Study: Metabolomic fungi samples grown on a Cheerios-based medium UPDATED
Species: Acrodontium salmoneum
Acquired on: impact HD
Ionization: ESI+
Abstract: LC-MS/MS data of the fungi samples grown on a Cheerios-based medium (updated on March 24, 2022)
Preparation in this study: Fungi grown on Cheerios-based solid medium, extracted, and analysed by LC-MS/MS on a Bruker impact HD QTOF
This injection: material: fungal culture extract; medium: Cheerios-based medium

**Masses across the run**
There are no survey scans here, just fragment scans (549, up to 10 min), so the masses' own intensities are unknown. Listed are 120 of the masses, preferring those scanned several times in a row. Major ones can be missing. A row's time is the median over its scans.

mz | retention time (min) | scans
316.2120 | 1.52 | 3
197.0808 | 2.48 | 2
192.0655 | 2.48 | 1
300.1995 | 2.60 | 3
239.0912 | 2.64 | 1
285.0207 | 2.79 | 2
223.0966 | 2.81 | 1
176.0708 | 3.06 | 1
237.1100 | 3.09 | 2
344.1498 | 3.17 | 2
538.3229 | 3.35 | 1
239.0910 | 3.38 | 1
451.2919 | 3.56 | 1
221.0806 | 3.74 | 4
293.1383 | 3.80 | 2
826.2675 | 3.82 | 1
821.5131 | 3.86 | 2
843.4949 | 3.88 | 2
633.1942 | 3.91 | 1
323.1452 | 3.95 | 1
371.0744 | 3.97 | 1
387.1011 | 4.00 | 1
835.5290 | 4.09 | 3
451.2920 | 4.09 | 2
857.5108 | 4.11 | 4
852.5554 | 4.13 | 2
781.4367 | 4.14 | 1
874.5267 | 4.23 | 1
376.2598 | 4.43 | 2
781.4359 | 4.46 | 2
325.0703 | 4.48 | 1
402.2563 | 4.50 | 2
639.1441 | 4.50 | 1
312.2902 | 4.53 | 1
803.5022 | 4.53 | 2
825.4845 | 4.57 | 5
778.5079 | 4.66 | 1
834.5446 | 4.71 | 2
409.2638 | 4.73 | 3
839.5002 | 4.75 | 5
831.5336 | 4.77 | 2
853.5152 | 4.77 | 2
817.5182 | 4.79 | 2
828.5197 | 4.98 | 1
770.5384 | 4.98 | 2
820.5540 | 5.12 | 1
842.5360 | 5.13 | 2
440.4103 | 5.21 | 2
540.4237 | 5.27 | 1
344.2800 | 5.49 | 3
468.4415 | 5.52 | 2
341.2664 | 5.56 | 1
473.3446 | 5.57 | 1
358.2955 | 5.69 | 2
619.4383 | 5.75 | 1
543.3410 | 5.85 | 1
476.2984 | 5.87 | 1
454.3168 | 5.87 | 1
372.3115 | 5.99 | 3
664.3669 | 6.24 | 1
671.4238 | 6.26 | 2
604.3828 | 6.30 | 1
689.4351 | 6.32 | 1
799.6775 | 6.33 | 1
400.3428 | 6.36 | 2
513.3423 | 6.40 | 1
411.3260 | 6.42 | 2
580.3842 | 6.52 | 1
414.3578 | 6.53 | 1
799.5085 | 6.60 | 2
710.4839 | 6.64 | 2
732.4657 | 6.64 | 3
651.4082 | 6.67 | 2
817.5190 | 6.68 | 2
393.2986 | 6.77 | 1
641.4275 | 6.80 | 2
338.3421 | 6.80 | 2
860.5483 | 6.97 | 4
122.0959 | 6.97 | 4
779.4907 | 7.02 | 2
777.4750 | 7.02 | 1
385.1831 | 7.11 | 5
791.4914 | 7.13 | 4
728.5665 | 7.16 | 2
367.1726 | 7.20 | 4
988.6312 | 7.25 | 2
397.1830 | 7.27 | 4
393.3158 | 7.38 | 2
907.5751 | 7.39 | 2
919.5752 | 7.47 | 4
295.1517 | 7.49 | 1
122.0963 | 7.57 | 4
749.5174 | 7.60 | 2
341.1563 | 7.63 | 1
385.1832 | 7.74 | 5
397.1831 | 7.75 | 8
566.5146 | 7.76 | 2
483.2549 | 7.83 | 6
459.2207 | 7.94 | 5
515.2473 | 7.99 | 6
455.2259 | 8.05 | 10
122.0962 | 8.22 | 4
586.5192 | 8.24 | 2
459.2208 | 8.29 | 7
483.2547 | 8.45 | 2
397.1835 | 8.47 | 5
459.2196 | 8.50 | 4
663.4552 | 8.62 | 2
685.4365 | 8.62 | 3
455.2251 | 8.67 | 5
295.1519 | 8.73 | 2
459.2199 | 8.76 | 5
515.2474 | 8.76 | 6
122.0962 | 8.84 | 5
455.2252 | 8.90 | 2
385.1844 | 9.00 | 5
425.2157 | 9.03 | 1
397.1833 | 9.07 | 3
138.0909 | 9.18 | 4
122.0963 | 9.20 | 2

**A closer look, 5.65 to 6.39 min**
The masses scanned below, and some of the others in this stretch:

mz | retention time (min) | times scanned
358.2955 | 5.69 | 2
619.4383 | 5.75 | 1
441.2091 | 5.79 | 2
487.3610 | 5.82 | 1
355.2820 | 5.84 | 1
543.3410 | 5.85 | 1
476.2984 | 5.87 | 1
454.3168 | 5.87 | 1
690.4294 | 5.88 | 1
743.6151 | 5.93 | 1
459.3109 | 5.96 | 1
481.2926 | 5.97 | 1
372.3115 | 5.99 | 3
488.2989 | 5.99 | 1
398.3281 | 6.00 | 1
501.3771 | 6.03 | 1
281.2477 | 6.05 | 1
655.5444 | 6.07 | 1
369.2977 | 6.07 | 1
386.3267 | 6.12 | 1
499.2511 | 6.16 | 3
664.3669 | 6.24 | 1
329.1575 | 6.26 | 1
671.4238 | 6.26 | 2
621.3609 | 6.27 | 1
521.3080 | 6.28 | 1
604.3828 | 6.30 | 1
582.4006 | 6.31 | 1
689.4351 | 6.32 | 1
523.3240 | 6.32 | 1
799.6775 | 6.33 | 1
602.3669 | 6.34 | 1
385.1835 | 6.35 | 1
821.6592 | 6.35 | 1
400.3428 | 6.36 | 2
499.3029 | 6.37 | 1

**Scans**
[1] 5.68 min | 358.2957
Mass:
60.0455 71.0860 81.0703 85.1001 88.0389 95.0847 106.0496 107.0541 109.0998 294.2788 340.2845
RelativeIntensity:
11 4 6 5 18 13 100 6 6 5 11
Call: Ion formula C20H40NO4+; adduct and structure open. Likely class: Carboxylic acids and derivatives.
Assigned peaks: 71.0860 C5H11+ | 81.0703 C6H9+ | 85.1001 C6H13+ | 88.0389 C3H6NO2+ | 95.0847 C7H11+ | 106.0496 C3H8NO3+ | 294.2788 C19H36NO+ (loss of CH2O2 + H2O) | 340.2845 C20H38NO3+ (loss of H2O)

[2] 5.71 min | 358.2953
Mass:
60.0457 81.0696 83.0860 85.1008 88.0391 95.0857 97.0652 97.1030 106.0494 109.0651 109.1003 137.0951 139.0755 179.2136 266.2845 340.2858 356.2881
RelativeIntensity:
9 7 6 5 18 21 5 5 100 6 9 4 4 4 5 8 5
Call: Ion formula C20H40NO4+; adduct and structure open. Likely class: Carboxylic acids and derivatives.
Assigned peaks: 81.0696 C6H9+ | 83.0860 C6H11+ | 85.1008 C6H13+ | 88.0391 C3H6NO2+ | 95.0857 C7H11+ | 97.0652 C6H9O+ | 106.0494 C3H8NO3+ | 109.0651 C7H9O+ | 109.1003 C8H13+ | 137.0951 C9H13O+ | 139.0755 C8H11O2+

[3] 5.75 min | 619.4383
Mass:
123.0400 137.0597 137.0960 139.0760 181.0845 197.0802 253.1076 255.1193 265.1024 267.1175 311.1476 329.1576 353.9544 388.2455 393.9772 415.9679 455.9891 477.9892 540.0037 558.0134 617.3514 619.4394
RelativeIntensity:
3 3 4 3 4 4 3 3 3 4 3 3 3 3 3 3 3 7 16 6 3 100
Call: By mass alone: 137.0960 C9H13O+.

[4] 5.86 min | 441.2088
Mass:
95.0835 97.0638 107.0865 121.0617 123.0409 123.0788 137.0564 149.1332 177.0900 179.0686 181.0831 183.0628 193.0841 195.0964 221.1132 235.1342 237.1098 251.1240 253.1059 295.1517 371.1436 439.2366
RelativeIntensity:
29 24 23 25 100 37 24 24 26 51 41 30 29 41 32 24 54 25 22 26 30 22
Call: Ion formula probably C20H34NaO9+. A better scan would help confirm this.
Assigned peaks: 97.0638 C6H9O+ | 121.0617 C6H10NaO+ | 177.0900 C11H13O2+ | 181.0831 C8H14NaO3+ | 183.0628 C7H12NaO4+ | 237.1098 C11H18NaO4+ | 251.1240 C12H20NaO4+ | 253.1059 C13H17O5+ | 295.1517 C14H24NaO5+

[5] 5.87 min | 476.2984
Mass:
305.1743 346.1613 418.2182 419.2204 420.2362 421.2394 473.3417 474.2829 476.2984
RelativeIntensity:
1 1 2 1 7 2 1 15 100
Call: Ion formula probably C25H43NNaO6+. A better scan would help confirm this.

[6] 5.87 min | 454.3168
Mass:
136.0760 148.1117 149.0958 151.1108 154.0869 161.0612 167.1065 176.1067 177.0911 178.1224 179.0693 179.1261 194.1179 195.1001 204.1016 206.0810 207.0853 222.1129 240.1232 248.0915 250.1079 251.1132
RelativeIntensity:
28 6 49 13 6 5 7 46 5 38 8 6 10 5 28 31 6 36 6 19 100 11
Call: Ion formula probably C25H44NO6+. Another ion of the same compound would help confirm this.
Assigned peaks: 136.0760 C8H10NO+ | 148.1117 C10H14N+ | 149.0958 C10H13O+ | 151.1108 C10H15O+ | 167.1065 C10H15O2+ | 176.1067 C11H14NO+ | 177.0911 C11H13O2+ | 178.1224 C11H16NO+ | 179.0693 C10H11O3+ | 194.1179 C11H16NO2+ | 195.1001 C11H15O3+ | 204.1016 C12H14NO2+ | 206.0810 C11H12NO3+ | 240.1232 C12H18NO4+ | 248.0915 C13H14NO4+

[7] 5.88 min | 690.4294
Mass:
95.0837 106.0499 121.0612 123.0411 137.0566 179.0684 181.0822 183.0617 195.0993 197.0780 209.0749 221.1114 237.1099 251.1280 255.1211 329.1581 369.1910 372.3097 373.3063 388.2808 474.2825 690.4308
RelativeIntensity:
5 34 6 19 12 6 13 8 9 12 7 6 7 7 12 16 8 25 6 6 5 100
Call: [M+Na]+ of C35H61N3O9; a weak lead is Enniatin A1, CCC(C)C1C(=O)OC(C(C)C)C(=O)N(C)C(C(C)CC)C(=O)OC(C(C)C)C(=O)N(C)C(C(C)C)C(=O)OC(C(C)C)C(=O)N1C or something close to it. Another ion of the same compound would help confirm this.
Assigned peaks: 106.0499 C3H8NO3+ | 179.0684 C8H9N3O2+• | 183.0617 C7H12NaO4+ | 195.0993 C9H16NaO3+ | 197.0780 C8H14NaO4+ | 251.1280 C14H19O4+ | 255.1211 C13H19O5+ | 329.1581 C16H25O7+ | 369.1910 C19H29O7+ | 372.3097 C21H42NO4+ | 690.4308 C35H61N3NaO9+ (precursor)

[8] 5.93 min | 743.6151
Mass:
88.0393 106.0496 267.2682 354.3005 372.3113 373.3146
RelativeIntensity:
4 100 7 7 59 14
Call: Ion C42H83N2O8+, likely [2M+H]+ of C21H41NO4; structure open. Another ion of the same compound would help confirm this.
Assigned peaks: 88.0393 C3H6NO2+ | 106.0496 C3H8NO3+ | 267.2682 C18H35O+ | 354.3005 C21H40NO3+ | 372.3113 C24H40N2O+•

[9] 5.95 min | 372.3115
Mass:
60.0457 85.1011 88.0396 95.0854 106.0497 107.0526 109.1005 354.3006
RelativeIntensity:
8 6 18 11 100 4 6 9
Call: Appears at about the same time as scan 8, and the two masses fit one molecule, C21H41NO4, as [2M+H]+ there and [M+H]+ here. C21H41NO4, seen as [M+H]+. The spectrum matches Ser-C18:0, CCCCCCCCCCCCCCCCCC(=O)NC(CO)C(=O)O (MSI level 2). Chain isomers are possible.
Assigned peaks: 85.1011 C6H13+ | 88.0396 C3H6NO2+ | 95.0854 C7H11+ | 106.0497 C3H8NO3+ | 109.1005 C8H13+

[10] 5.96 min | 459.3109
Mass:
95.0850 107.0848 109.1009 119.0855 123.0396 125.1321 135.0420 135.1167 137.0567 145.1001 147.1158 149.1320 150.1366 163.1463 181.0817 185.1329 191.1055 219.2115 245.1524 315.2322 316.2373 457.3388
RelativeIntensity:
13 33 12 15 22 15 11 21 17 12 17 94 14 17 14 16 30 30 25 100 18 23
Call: Ion C28H43O5+, likely [M+H]+ of C28H42O5; structure open.
Assigned peaks: 95.0850 C7H11+ | 107.0848 C8H11+ | 109.1009 C8H13+ | 119.0855 C9H11+ | 125.1321 C9H17+ | 135.1167 C10H15+ | 145.1001 C11H13+ | 147.1158 C11H15+ | 149.1320 C11H17+ | 185.1329 C14H17+ | 191.1055 C12H15O2+ | 245.1524 C16H21O2+
Possible structures for C28H42O5 [M+H]+ (probability): Chaxine B, CC(C)C(C)C=CC(C)C1CCC2C(=CC(=O)OC3(C)CCC(O)CC3=O)C(=O)CCC21C: 0.31 | something else: 0.69

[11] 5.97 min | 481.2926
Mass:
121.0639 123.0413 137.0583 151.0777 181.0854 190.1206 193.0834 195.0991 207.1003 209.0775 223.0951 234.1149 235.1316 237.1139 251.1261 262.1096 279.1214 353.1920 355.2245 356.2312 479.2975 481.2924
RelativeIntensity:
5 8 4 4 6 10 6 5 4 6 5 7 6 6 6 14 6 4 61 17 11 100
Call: Comes out with scan 10, and together they fit one molecule, C28H42O5, as [M+H]+ there and [M+Na]+ here. So this ion is probably C28H42NaO5+.
Assigned peaks: 121.0639 C8H9O+ | 181.0854 C10H13O3+ | 193.0834 C9H14NaO3+ | 195.0991 C9H16NaO3+ | 207.1003 C12H15O3+ | 223.0951 C12H15O4+ | 235.1316 C14H19O3+ | 251.1261 C14H19O4+ | 279.1214 C15H19O5+ | 356.2312 C21H33NaO3+• | 481.2924 C28H42NaO5+ (precursor)
Possible structures for C28H42O5 [M+Na]+ (probability): Chaxine B, CC(C)C(C)C=CC(C)C1CCC2C(=CC(=O)OC3(C)CCC(O)CC3=O)C(=O)CCC21C: 0.29 | something else: 0.71

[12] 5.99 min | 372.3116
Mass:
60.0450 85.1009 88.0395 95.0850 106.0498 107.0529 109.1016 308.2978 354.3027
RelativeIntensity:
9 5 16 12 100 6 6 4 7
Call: Comes out with scan 8, and together they fit one molecule, C21H41NO4, as [2M+H]+ there and [M+H]+ here. [M+H]+ of Ser-C18:0 (C21H41NO4); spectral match. CCCCCCCCCCCCCCCCCC(=O)NC(CO)C(=O)O Branching and double-bond position are not determined by this spectrum.
Assigned peaks: 85.1009 C6H13+ | 88.0395 C3H6NO2+ | 95.0850 C7H11+ | 106.0498 C3H8NO3+ | 109.1016 C8H13+

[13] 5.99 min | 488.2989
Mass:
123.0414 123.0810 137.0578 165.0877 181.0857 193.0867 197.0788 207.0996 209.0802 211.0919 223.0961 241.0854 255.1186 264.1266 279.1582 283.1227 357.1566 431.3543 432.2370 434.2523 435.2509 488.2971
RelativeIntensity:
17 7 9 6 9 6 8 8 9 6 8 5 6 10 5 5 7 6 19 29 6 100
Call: Ion formula probably C26H43NNaO6+.
Assigned peaks: 165.0877 C8H14NaO2+ | 181.0857 C10H13O3+ | 197.0788 C8H14NaO4+ | 223.0961 C12H15O4+ | 241.0854 C15H13O3+ | 255.1186 C11H20NaO5+ | 279.1582 C16H23O4+ | 488.2971 C26H43NNaO6+ (precursor)

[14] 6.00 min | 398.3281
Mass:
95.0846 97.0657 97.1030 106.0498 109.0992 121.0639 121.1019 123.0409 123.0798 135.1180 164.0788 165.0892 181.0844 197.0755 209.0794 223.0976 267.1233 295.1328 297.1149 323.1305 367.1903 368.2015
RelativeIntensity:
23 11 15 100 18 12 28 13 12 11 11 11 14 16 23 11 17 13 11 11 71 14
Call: Ion formula probably C23H44NO4+. A better scan would help confirm this.

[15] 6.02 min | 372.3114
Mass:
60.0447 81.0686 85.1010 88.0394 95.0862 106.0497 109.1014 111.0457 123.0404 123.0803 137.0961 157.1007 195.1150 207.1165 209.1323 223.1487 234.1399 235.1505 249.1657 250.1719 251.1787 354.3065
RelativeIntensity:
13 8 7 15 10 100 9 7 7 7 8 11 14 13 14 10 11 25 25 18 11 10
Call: Comes out with scan 8, and together they fit one molecule, C21H41NO4, as [2M+H]+ there and [M+H]+ here. The ion is then C21H42NO4+.
Assigned peaks: 60.0447 C2H6NO+ | 85.1010 C6H13+ | 88.0394 C3H6NO2+ | 95.0862 C7H11+ | 106.0497 C3H8NO3+ | 109.1014 C8H13+ | 137.0961 C9H13O+ | 157.1007 C12H13+

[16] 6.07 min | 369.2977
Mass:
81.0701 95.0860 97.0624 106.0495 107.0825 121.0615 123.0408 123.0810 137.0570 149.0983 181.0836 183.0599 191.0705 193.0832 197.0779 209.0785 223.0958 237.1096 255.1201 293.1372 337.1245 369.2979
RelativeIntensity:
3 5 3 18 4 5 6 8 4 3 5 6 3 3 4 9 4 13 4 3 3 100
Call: By mass alone: 106.0495 C3H8NO3+, 81.0701 C6H9+.

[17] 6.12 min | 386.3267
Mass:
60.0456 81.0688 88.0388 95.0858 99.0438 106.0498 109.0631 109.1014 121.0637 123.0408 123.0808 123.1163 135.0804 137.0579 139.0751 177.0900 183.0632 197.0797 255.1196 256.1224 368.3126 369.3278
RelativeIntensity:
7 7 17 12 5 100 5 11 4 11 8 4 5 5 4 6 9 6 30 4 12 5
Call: Ion formula C22H44NO4+; adduct and structure open. Likely class: Carboxylic acids and derivatives.
Assigned peaks: 81.0688 C6H9+ | 88.0388 C3H6NO2+ | 95.0858 C7H11+ | 99.0438 C5H7O2+ | 106.0498 C3H8NO3+ | 109.1014 C8H13+ | 121.0637 C8H9O+ | 123.1163 C9H15+ | 135.0804 C9H11O+ | 139.0751 C8H11O2+ | 177.0900 C11H13O2+

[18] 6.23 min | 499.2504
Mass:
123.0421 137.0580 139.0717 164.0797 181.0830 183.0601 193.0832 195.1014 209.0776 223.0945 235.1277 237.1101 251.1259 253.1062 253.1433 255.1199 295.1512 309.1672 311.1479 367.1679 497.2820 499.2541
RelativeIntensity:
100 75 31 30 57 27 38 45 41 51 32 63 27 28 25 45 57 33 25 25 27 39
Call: Not annotated.

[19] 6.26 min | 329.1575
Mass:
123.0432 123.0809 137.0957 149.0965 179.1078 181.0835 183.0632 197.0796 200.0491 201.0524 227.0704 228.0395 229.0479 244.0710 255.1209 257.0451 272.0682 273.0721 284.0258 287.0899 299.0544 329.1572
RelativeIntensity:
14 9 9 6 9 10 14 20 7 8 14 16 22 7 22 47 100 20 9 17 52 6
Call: Ion formula probably C14H26NaO7+. Another ion of the same compound would help confirm this. Some main peaks are unassigned, so the spectrum may be mixed.

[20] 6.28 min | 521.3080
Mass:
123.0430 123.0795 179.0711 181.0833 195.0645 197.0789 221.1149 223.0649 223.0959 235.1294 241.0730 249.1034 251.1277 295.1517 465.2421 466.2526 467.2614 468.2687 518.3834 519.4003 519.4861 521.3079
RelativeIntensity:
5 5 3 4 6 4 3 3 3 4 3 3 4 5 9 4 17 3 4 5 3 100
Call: Ion C27H46NaO8+, likely [M+Na]+ of C27H46O8; structure open. A better scan would help confirm this.
Assigned peaks: 181.0833 C8H14NaO3+ | 195.0645 C10H11O4+ | 221.1149 C11H18NaO3+ | 223.0959 C12H15O4+ | 235.1294 C12H20NaO3+ | 251.1277 C14H19O4+ | 295.1517 C14H24NaO5+ | 466.2526 C23H39NaO8+• | 521.3079 C27H46NaO8+ (precursor)

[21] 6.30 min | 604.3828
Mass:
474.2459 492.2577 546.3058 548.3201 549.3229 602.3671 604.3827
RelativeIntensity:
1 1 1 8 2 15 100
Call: Candidate ion formulas, none certain: C34H54NO8+ 0.15.

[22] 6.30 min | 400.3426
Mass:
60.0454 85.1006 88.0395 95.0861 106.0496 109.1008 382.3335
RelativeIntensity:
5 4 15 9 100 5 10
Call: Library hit: CCCCCCCCCCCCCCCCCCCC(=O)NC(CO)C(=O)O; C23H45NO4; [M+H]+. Chain, branch and double-bond positions are not determined.
Assigned peaks: 85.1006 C6H13+ | 88.0395 C3H6NO2+ | 95.0861 C7H11+ | 106.0496 C3H8NO3+ | 109.1008 C8H13+

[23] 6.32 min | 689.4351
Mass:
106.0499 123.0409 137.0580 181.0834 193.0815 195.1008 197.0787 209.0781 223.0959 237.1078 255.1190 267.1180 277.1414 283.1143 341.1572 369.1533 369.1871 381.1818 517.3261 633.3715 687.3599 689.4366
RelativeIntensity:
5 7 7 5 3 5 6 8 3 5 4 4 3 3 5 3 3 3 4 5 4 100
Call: Neutral losses: C4H8 to 633.3715. By mass alone: 106.0499 C3H8NO3+.

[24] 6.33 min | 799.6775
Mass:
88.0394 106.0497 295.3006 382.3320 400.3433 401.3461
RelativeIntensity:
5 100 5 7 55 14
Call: Comes out with scan 22, and together they fit one molecule, C23H45NO4, as [M+H]+ there and [2M+H]+ here. So this ion is probably C46H91N2O8+.
Assigned peaks: 88.0394 C3H6NO2+ | 106.0497 C3H8NO3+ | 400.3433 C26H44N2O+•

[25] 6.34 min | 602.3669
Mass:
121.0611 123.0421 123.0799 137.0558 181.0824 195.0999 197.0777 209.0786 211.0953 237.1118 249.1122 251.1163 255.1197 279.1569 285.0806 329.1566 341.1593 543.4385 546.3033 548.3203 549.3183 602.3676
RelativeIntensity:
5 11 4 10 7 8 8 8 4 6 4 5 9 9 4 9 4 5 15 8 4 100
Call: Neutral losses: C4H8 to 546.3033.

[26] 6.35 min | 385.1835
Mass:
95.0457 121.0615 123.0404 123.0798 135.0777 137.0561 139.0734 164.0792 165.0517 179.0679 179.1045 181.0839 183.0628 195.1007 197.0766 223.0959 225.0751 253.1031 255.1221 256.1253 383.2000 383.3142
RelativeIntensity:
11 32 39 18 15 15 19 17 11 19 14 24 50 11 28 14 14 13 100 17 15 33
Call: Not annotated.

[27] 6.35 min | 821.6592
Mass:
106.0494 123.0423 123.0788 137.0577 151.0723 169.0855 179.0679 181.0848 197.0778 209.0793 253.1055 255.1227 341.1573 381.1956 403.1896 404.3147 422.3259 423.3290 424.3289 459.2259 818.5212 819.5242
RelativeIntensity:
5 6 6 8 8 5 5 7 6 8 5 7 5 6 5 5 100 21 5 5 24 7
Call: Elutes with scan 22, and together they fit one molecule, C23H45NO4, as [M+H]+ there and [2M+Na]+ here. That would make the ion C46H90N2NaO8+.
Assigned peaks: 106.0494 C3H8NO3+ | 151.0723 C7H12NaO2+ | 169.0855 C9H13O3+ | 179.0679 C8H12NaO3+ | 181.0848 C10H13O3+ | 197.0778 C8H14NaO4+ | 253.1055 C13H17O5+ | 255.1227 C13H19O5+ | 341.1573 C15H26NaO7+ | 404.3147 C25H42NO3+ | 422.3259 C25H44NO4+

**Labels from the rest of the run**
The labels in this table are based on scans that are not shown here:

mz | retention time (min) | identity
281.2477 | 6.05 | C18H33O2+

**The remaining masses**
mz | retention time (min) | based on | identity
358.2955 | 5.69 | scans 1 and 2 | C20H40NO4+
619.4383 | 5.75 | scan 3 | unknown
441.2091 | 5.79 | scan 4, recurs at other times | tentatively C20H34NaO9+ (perhaps background, or a peak's tail)
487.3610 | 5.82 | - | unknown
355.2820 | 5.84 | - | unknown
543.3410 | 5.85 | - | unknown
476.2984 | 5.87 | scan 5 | tentatively C25H43NNaO6+
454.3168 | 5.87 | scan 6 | tentatively C25H44NO6+
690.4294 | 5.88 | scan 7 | tentatively Enniatin A1 or an isomer, C35H61N3O9 [M+Na]+
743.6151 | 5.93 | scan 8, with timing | probably [2M+H]+ of the molecule that gives 372.3115 (putatively Ser-C18:0 or an isomer)
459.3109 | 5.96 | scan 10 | probably C28H42O5 [M+H]+
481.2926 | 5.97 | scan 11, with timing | probably [M+Na]+ of the molecule that gives 459.3109 (C28H42O5)
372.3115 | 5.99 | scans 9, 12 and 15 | putatively Ser-C18:0 or an isomer, C21H41NO4 [M+H]+
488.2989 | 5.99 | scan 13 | tentatively C26H43NNaO6+
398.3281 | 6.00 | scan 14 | tentatively C23H44NO4+
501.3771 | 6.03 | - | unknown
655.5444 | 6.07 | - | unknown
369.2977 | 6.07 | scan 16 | unknown
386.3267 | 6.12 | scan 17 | C22H44NO4+
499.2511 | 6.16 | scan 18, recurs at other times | unknown (perhaps background, or a peak's tail)
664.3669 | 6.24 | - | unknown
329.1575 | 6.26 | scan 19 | tentatively C14H26NaO7+ (the spectrum may be mixed)
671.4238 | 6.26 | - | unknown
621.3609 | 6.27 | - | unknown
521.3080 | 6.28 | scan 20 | probably C27H46O8 [M+Na]+
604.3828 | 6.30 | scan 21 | unknown
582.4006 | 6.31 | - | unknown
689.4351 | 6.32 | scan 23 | unknown
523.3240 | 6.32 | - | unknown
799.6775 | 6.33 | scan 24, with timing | probably [2M+H]+ of the molecule that gives 400.3428 (putatively CCCCCCCCCCCCCCCCCCCC(=O)NC(CO)C(=O)O or an isomer)
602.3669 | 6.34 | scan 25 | unknown
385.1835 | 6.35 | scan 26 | unknown
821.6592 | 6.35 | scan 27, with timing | probably [2M+Na]+ of the molecule that gives 400.3428 (putatively CCCCCCCCCCCCCCCCCCCC(=O)NC(CO)C(=O)O or an isomer)
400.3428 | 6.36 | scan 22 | putatively CCCCCCCCCCCCCCCCCCCC(=O)NC(CO)C(=O)O or an isomer, C23H45NO4 [M+H]+
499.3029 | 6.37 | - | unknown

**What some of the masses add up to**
- At 5.96 min, 2 masses probably come from one molecule, C28H42O5: 459.3109 [M+H]+ and 481.2926 [M+Na]+.
- At 5.99 min, 2 masses probably come from one molecule, putatively Ser-C18:0 or an isomer (C21H41NO4): 372.3115 [M+H]+ and 743.6151 [2M+H]+.
- At 6.36 min, 3 masses probably come from one molecule, putatively CCCCCCCCCCCCCCCCCCCC(=O)NC(CO)C(=O)O or an isomer (C23H45NO4): 400.3428 [M+H]+, 799.6775 [2M+H]+ and 821.6592 [2M+Na]+.